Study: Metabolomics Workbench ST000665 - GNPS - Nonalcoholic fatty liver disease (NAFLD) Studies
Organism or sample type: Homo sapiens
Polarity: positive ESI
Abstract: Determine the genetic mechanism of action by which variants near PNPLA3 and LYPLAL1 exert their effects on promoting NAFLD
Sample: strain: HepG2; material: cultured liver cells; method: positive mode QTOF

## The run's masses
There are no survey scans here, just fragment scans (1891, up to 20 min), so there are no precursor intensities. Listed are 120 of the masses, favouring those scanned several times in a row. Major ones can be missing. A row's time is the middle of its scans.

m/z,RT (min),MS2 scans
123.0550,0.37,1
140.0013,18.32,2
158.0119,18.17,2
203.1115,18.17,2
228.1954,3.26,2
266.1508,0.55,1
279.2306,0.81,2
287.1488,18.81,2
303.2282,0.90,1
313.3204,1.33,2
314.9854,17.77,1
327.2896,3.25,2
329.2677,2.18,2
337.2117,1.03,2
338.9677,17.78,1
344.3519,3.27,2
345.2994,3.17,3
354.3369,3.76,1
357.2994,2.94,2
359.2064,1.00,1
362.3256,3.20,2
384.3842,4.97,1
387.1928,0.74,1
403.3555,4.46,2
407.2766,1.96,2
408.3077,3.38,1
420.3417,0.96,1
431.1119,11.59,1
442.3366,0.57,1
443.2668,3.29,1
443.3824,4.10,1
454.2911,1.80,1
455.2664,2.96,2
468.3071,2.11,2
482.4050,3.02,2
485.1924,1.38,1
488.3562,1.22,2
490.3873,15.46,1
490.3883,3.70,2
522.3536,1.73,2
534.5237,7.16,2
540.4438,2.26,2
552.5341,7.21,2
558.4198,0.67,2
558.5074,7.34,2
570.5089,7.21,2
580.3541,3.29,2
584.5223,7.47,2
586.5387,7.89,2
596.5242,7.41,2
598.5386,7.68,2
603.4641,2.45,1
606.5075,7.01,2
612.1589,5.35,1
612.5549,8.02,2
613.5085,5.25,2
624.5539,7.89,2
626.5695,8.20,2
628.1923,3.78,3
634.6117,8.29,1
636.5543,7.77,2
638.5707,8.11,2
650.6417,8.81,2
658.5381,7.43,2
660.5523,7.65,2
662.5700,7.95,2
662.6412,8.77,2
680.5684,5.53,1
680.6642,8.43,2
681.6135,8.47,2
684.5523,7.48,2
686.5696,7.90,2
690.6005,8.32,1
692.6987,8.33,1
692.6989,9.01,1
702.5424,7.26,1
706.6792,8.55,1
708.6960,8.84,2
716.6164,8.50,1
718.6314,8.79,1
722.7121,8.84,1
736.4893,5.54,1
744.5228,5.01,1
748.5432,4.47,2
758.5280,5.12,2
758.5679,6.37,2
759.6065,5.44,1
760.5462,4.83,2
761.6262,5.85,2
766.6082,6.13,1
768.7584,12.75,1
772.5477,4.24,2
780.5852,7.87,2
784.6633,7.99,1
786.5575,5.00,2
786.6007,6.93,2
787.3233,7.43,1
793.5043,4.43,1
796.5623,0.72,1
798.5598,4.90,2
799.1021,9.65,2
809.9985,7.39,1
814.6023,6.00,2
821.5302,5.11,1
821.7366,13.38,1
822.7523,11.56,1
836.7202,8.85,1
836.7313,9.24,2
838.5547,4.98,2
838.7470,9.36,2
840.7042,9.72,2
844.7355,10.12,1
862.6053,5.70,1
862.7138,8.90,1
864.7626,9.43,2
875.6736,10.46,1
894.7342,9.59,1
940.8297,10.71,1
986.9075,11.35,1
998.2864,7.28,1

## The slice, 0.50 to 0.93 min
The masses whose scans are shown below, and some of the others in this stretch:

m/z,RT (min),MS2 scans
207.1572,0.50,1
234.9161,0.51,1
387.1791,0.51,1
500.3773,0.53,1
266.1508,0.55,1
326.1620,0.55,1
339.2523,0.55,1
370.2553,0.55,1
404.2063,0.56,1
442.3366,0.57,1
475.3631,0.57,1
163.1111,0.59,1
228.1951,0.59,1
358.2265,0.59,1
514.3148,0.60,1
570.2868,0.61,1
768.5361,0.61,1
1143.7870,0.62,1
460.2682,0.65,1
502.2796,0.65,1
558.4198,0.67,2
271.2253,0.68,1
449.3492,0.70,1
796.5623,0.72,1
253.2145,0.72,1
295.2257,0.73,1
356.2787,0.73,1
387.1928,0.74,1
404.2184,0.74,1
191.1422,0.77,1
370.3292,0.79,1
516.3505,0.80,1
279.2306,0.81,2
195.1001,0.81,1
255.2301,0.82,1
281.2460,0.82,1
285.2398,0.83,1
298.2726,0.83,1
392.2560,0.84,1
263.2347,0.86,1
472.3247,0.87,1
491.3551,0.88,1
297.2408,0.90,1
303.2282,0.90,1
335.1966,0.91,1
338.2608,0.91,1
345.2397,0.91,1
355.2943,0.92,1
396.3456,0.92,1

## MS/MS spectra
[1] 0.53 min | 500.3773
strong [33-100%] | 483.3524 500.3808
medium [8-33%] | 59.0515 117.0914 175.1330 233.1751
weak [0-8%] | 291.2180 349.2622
Peaks explained: 483.3524 C24H51O9+, 233.1751 C12H25O4+, 175.1330 C9H19O3+, 117.0914 C6H13O2+. Tentatively PPG (8), CC(O)COC(C)COC(C)COC(C)COC(C)COC(C)COC(C)COC(C)CO or a related isomer (C24H50O9, [M+NH4]+).
Structure candidates for C24H50O9 [M+NH4]+, most likely first: PPG (8), CC(O)COC(C)COC(C)COC(C)COC(C)COC(C)COC(C)COC(C)CO: 20%; CC(O)COC(C)COC(C)COC(C)COCC(C)OCC(C)OCC(C)OCC(C)O: 7%; OCCCOCCCOCCCOCCCOCCCOCCCOCCCOCCCO: 6%; not listed: 67%

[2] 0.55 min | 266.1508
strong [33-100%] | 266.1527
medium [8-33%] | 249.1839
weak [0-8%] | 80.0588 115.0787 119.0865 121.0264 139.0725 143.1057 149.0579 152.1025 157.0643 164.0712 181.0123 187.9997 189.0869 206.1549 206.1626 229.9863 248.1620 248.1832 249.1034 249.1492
The ion is C13H25KNO2+. This ion alone may not settle the call.

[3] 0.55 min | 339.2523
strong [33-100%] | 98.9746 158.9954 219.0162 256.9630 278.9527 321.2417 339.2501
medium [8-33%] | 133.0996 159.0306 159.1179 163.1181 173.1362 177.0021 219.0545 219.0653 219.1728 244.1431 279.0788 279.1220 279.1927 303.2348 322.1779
Losses from the precursor: H2O to 321.2417.

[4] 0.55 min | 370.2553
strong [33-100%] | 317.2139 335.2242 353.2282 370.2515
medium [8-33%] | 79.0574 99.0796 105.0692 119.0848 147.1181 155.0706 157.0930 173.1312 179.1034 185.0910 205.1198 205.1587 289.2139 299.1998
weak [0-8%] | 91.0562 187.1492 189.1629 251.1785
Small ions: 155.0706 C8H11O3+, 119.0848 C9H11+, 105.0692 C8H9+.

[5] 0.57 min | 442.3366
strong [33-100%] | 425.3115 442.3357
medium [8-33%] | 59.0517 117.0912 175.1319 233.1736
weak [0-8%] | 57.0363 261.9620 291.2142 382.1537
Losses from the precursor: NH3 to 425.3115.

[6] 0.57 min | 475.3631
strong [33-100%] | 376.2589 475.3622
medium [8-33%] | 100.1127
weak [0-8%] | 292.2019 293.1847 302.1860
Ranked ion formulas (unconfirmed): C27H47N4O3+, score 0.52. If right, neutral C27H46N4O3, [M+H]+. Assuming C27H47N4O3+: peaks explained: 376.2589 C21H34N3O3+, 100.1127 C6H14N+.

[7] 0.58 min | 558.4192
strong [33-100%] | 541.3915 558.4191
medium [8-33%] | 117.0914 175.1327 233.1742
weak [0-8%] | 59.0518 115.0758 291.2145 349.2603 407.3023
Tentative composition C27H60NO10+. This spectrum alone may not be enough to confirm it.

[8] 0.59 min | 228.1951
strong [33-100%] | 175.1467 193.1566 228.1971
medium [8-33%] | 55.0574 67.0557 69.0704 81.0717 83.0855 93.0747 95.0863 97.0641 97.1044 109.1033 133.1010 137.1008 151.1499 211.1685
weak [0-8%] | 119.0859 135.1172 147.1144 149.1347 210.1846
Fragments: 211.1685 C13H23O2+, 133.1010 C10H13+, 95.0863 C7H11+, 83.0855 C6H11+. Likely formula C13H25NO2 ([M+H]+, ion C13H26NO2+).

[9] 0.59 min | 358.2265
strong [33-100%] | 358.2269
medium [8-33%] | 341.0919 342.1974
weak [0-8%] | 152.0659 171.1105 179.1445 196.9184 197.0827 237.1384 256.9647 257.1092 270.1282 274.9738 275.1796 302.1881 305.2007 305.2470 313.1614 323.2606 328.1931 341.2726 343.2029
Peaks explained: 342.1974 C23H24N3+, 305.2007 C21H25N2+, 275.1796 C21H23+, 270.1282 C20H16N+, 257.1092 C18H13N2+, 237.1384 C16H17N2+. Tentative composition C24H28N3+.

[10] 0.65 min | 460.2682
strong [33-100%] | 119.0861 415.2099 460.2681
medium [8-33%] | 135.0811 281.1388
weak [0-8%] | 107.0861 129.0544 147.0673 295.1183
Assigned product ions: 415.2099 C24H31O6+, 135.0811 C9H11O+, 119.0861 C9H11+. Tentative composition C26H38NO6+.

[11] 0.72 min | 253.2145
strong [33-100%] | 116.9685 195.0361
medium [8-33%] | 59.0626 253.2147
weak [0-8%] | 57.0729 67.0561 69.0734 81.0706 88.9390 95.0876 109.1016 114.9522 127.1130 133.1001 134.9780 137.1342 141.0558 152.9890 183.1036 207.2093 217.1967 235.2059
Tentative composition C16H29O2+. This ion alone may not settle the call. Much of the strong signal is not assigned to this ion.

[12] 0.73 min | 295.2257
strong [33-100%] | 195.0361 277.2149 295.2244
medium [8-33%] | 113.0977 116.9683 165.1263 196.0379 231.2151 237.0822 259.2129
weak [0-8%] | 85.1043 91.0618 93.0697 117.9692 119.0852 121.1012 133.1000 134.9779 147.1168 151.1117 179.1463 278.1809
Small ions: 147.1168 C11H15+, 121.1012 C9H13+, 119.0852 C9H11+, 93.0697 C7H9+.

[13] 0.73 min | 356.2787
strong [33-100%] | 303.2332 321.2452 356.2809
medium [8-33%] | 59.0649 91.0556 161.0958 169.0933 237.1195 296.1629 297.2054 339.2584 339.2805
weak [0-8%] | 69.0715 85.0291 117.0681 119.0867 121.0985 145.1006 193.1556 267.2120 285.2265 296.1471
Fragment formulas: 303.2332 C20H31O2+, 297.2054 C17H29O4+, 161.0958 C11H13O+. The ion is C20H38NO4+.

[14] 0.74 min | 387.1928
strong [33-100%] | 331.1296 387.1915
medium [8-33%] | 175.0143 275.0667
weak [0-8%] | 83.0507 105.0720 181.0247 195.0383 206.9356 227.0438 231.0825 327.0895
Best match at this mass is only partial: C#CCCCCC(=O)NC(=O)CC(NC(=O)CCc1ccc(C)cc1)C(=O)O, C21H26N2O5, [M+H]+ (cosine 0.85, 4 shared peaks).

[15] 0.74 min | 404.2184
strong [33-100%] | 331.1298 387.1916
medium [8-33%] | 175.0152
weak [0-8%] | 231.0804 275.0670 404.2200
Likely metal adduct ion.

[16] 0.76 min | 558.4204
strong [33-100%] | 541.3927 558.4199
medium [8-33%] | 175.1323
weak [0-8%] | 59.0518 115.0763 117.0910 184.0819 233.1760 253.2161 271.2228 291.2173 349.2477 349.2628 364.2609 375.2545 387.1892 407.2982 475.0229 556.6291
Peaks explained: 541.3927 C27H57O10+, 233.1760 C12H25O4+, 175.1323 C9H19O3+, 117.0910 C6H13O2+. Tentatively PPG (9), CC(O)COC(C)COC(C)COC(C)COC(C)COC(C)COC(C)COC(C)COC(C)CO (C27H56O10, [M+NH4]+).
Structure candidates for C27H56O10 [M+NH4]+, most likely first: PPG (9), CC(O)COC(C)COC(C)COC(C)COC(C)COC(C)COC(C)COC(C)COC(C)CO: 66%; not listed: 34%

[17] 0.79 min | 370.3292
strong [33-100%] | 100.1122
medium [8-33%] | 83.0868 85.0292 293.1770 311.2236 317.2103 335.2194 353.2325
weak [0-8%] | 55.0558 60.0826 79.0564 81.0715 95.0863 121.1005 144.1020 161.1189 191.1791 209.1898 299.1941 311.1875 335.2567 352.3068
Fragment formulas: 209.1898 C14H25O+, 100.1122 C6H14N+, 85.0292 C4H5O2+. Likely formula C22H43NO3 ([M+H]+, ion C22H44NO3+).

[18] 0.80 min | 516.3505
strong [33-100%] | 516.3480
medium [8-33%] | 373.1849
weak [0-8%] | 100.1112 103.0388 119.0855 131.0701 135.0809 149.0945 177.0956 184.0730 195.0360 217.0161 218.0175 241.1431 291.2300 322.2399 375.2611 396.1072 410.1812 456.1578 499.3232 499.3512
Small ions: 135.0809 C9H11O+, 119.0855 C9H11+, 103.0388 C4H7O3+, 100.1112 C6H14N+.

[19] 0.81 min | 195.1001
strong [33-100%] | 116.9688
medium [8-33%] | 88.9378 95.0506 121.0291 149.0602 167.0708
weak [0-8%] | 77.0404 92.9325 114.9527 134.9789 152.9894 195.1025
The ion is C11H15O3+. Much of the strong signal is not assigned to this ion.

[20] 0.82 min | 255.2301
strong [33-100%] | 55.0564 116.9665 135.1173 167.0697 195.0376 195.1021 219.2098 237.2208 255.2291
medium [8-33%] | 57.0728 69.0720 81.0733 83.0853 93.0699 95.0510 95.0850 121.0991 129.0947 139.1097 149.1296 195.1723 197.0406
Losses from the precursor: H2O to 237.2208, 2 H2O to 219.2098. Small ions: 95.0850 C7H11+, 83.0853 C6H11+.

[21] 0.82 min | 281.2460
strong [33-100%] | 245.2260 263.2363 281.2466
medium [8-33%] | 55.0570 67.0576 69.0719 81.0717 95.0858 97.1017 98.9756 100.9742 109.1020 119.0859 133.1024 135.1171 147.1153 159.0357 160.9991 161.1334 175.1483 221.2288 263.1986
Assigned product ions: 263.2363 C18H31O+, 245.2260 C18H29+, 95.0858 C7H11+. The ion is C18H33O2+.

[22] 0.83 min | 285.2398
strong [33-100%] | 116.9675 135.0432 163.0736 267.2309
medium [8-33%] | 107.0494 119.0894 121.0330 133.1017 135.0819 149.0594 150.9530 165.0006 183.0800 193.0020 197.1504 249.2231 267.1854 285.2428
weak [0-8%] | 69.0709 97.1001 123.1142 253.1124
Losses from the precursor: H2O to 267.2309. Small ions: 69.0709 C5H9+.

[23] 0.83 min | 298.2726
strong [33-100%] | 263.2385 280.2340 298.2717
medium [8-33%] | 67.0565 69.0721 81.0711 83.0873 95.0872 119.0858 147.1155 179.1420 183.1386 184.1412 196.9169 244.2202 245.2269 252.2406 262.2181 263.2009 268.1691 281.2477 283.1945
Assigned ions: 263.2385 C18H31O+, 245.2269 C18H29+, 183.1386 C11H19O2+. The ion is C18H36NO2+.

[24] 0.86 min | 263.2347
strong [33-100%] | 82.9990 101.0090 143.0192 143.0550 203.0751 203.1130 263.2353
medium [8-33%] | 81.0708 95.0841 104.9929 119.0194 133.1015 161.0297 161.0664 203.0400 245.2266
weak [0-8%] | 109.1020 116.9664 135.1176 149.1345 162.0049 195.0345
Not annotated.

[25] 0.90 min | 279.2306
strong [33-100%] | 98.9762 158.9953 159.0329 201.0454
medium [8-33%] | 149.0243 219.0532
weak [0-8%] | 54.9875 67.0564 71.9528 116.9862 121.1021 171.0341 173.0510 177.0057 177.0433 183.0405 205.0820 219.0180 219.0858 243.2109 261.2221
The ion is C18H31O2+. This ion alone may not settle the call. Much of the strong signal is not assigned to this ion.

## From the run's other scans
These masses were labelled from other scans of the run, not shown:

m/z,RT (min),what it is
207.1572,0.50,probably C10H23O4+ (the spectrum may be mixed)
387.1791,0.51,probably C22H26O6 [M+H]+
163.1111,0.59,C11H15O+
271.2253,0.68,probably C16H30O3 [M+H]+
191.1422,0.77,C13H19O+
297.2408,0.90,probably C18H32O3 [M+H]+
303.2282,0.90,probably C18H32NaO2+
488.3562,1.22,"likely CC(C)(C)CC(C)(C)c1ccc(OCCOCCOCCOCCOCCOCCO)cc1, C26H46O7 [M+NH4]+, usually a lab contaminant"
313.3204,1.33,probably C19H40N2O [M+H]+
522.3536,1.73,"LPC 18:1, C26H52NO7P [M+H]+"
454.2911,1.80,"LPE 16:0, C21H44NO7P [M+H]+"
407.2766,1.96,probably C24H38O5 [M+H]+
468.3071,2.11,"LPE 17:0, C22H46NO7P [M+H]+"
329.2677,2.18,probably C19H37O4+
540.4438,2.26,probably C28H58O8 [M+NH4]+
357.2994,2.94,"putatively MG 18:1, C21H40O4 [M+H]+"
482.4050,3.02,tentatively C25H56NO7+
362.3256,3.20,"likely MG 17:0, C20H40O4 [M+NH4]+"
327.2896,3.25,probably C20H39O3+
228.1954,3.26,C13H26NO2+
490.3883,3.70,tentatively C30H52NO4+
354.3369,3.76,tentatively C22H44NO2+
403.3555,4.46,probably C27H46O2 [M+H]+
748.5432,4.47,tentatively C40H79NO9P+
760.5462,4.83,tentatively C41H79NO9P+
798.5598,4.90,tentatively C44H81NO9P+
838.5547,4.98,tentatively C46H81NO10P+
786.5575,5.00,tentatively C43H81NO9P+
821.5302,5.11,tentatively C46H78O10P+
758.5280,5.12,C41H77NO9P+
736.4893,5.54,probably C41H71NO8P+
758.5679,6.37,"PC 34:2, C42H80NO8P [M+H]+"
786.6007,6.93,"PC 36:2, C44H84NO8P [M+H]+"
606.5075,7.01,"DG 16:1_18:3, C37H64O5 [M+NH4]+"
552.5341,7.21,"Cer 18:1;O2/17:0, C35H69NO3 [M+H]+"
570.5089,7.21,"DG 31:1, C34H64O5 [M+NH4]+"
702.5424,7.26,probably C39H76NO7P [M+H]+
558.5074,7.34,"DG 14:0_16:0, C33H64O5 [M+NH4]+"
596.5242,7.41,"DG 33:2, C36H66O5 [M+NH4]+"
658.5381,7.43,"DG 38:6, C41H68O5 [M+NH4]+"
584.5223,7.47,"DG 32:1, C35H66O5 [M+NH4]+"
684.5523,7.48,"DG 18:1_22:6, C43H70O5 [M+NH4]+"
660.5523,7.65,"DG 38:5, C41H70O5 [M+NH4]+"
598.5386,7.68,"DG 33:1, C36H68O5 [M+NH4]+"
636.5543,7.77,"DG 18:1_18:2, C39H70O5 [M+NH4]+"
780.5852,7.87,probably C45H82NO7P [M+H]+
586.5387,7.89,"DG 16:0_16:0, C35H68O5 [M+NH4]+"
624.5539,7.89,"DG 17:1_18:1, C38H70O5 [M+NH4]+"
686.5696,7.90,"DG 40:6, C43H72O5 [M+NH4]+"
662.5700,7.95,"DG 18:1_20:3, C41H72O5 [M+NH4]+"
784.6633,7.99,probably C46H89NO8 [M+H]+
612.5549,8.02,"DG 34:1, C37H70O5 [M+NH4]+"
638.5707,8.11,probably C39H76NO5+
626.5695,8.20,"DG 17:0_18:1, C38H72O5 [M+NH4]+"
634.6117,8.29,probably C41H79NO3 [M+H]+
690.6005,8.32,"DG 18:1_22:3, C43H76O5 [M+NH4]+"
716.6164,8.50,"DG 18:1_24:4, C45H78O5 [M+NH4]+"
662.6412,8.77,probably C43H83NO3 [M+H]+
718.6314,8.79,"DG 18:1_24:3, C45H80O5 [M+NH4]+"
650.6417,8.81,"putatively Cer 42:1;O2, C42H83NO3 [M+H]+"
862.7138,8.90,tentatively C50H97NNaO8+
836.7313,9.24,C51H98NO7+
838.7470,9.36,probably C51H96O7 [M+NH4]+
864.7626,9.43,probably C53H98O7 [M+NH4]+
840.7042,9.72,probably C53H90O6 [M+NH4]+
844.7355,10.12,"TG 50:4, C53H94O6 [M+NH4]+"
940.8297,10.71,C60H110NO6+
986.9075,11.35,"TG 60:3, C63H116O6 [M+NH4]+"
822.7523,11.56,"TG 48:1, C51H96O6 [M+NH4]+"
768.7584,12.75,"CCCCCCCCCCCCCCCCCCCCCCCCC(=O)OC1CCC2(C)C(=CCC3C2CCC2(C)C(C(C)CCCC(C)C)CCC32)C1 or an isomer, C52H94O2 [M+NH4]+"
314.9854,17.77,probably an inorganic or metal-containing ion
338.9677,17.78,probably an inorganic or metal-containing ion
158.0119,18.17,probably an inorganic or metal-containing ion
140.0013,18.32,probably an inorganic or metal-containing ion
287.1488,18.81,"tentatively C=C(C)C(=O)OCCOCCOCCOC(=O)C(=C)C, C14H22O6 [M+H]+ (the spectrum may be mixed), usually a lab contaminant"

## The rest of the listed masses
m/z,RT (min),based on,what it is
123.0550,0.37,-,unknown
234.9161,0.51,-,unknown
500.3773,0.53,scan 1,"tentatively PPG (8) or an isomer, C24H50O9 [M+NH4]+, usually a lab contaminant"
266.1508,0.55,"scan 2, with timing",probably [M+K]+ of the molecule that gives 228.1951 (C13H25NO2)
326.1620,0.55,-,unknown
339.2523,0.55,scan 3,unknown
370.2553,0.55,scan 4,unknown
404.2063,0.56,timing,probably [M+NH4]+ of the molecule that gives 387.1791 (C22H26O6)
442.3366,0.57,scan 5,unknown
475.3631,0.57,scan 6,unknown
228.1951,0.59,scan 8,probably C13H25NO2 [M+H]+
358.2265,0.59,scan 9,tentatively C24H28N3+
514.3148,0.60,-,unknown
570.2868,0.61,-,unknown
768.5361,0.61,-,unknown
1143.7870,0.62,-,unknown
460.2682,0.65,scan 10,tentatively C26H38NO6+
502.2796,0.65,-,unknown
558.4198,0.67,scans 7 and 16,"tentatively PPG (9), C27H56O10 [M+NH4]+, usually a lab contaminant"
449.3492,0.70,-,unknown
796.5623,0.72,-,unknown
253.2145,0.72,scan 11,tentatively C16H29O2+ (the spectrum may be mixed)
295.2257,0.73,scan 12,unknown
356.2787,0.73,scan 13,"probably C20H38NO4+, in a PEG-type series, so probably a contaminant"
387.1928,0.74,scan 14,unknown
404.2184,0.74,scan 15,probably a metal adduct ion
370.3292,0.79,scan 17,probably C22H43NO3 [M+H]+
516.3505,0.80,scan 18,unknown
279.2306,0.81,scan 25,probably C18H31O2+ (the spectrum may be mixed)
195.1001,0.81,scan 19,probably C11H15O3+ (the spectrum may be mixed)
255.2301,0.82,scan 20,unknown
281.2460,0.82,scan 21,probably C18H33O2+
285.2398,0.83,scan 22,unknown
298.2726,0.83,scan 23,probably C18H36NO2+
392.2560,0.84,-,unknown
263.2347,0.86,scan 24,unknown
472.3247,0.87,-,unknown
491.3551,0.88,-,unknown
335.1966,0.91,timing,probably [M+K]+ of the molecule that gives 297.2408 (C18H32O3)
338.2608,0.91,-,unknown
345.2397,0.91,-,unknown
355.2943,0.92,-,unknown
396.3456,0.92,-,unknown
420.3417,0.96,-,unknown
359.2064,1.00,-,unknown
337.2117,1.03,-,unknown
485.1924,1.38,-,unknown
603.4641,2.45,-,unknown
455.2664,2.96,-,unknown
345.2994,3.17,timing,probably [M+H]+ of the molecule that gives 362.3256 (likely MG 17:0)
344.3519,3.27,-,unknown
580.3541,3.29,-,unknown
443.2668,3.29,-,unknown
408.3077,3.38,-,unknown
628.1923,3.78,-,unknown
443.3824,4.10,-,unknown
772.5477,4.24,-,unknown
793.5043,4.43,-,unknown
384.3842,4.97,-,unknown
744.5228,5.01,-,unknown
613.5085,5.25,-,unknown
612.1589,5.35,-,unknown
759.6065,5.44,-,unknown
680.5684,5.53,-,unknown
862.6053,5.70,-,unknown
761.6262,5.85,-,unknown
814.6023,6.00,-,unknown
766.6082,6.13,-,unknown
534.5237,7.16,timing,probably [M+H-H2O]+ of the molecule that gives 552.5341 (Cer 18:1;O2/17:0)
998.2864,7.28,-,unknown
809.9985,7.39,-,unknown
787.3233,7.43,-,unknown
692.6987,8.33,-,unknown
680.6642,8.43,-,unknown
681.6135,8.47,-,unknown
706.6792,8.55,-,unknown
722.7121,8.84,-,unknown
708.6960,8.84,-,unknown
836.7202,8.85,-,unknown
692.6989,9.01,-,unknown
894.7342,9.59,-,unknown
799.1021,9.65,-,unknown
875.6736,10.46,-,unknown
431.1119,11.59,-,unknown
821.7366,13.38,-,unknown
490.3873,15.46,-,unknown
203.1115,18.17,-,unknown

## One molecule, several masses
- At 0.51 min, 2 masses probably come from one molecule, C22H26O6: 387.1791 [M+H]+ and 404.2063 [M+NH4]+.
- At 0.59 min, 2 masses probably come from one molecule, C13H25NO2: 228.1951 [M+H]+ and 266.1508 [M+K]+.
- At 0.90 min, 2 masses probably come from one molecule, C18H32O3: 297.2408 [M+H]+ and 335.1966 [M+K]+.
- At 3.20 min, 2 masses probably come from one molecule, likely MG 17:0 (C20H40O4): 362.3256 [M+NH4]+ and 345.2994 [M+H]+.
- At 7.21 min, 2 masses probably come from one molecule, Cer 18:1;O2/17:0 (C35H69NO3): 552.5341 [M+H]+ and 534.5237 [M+H-H2O]+.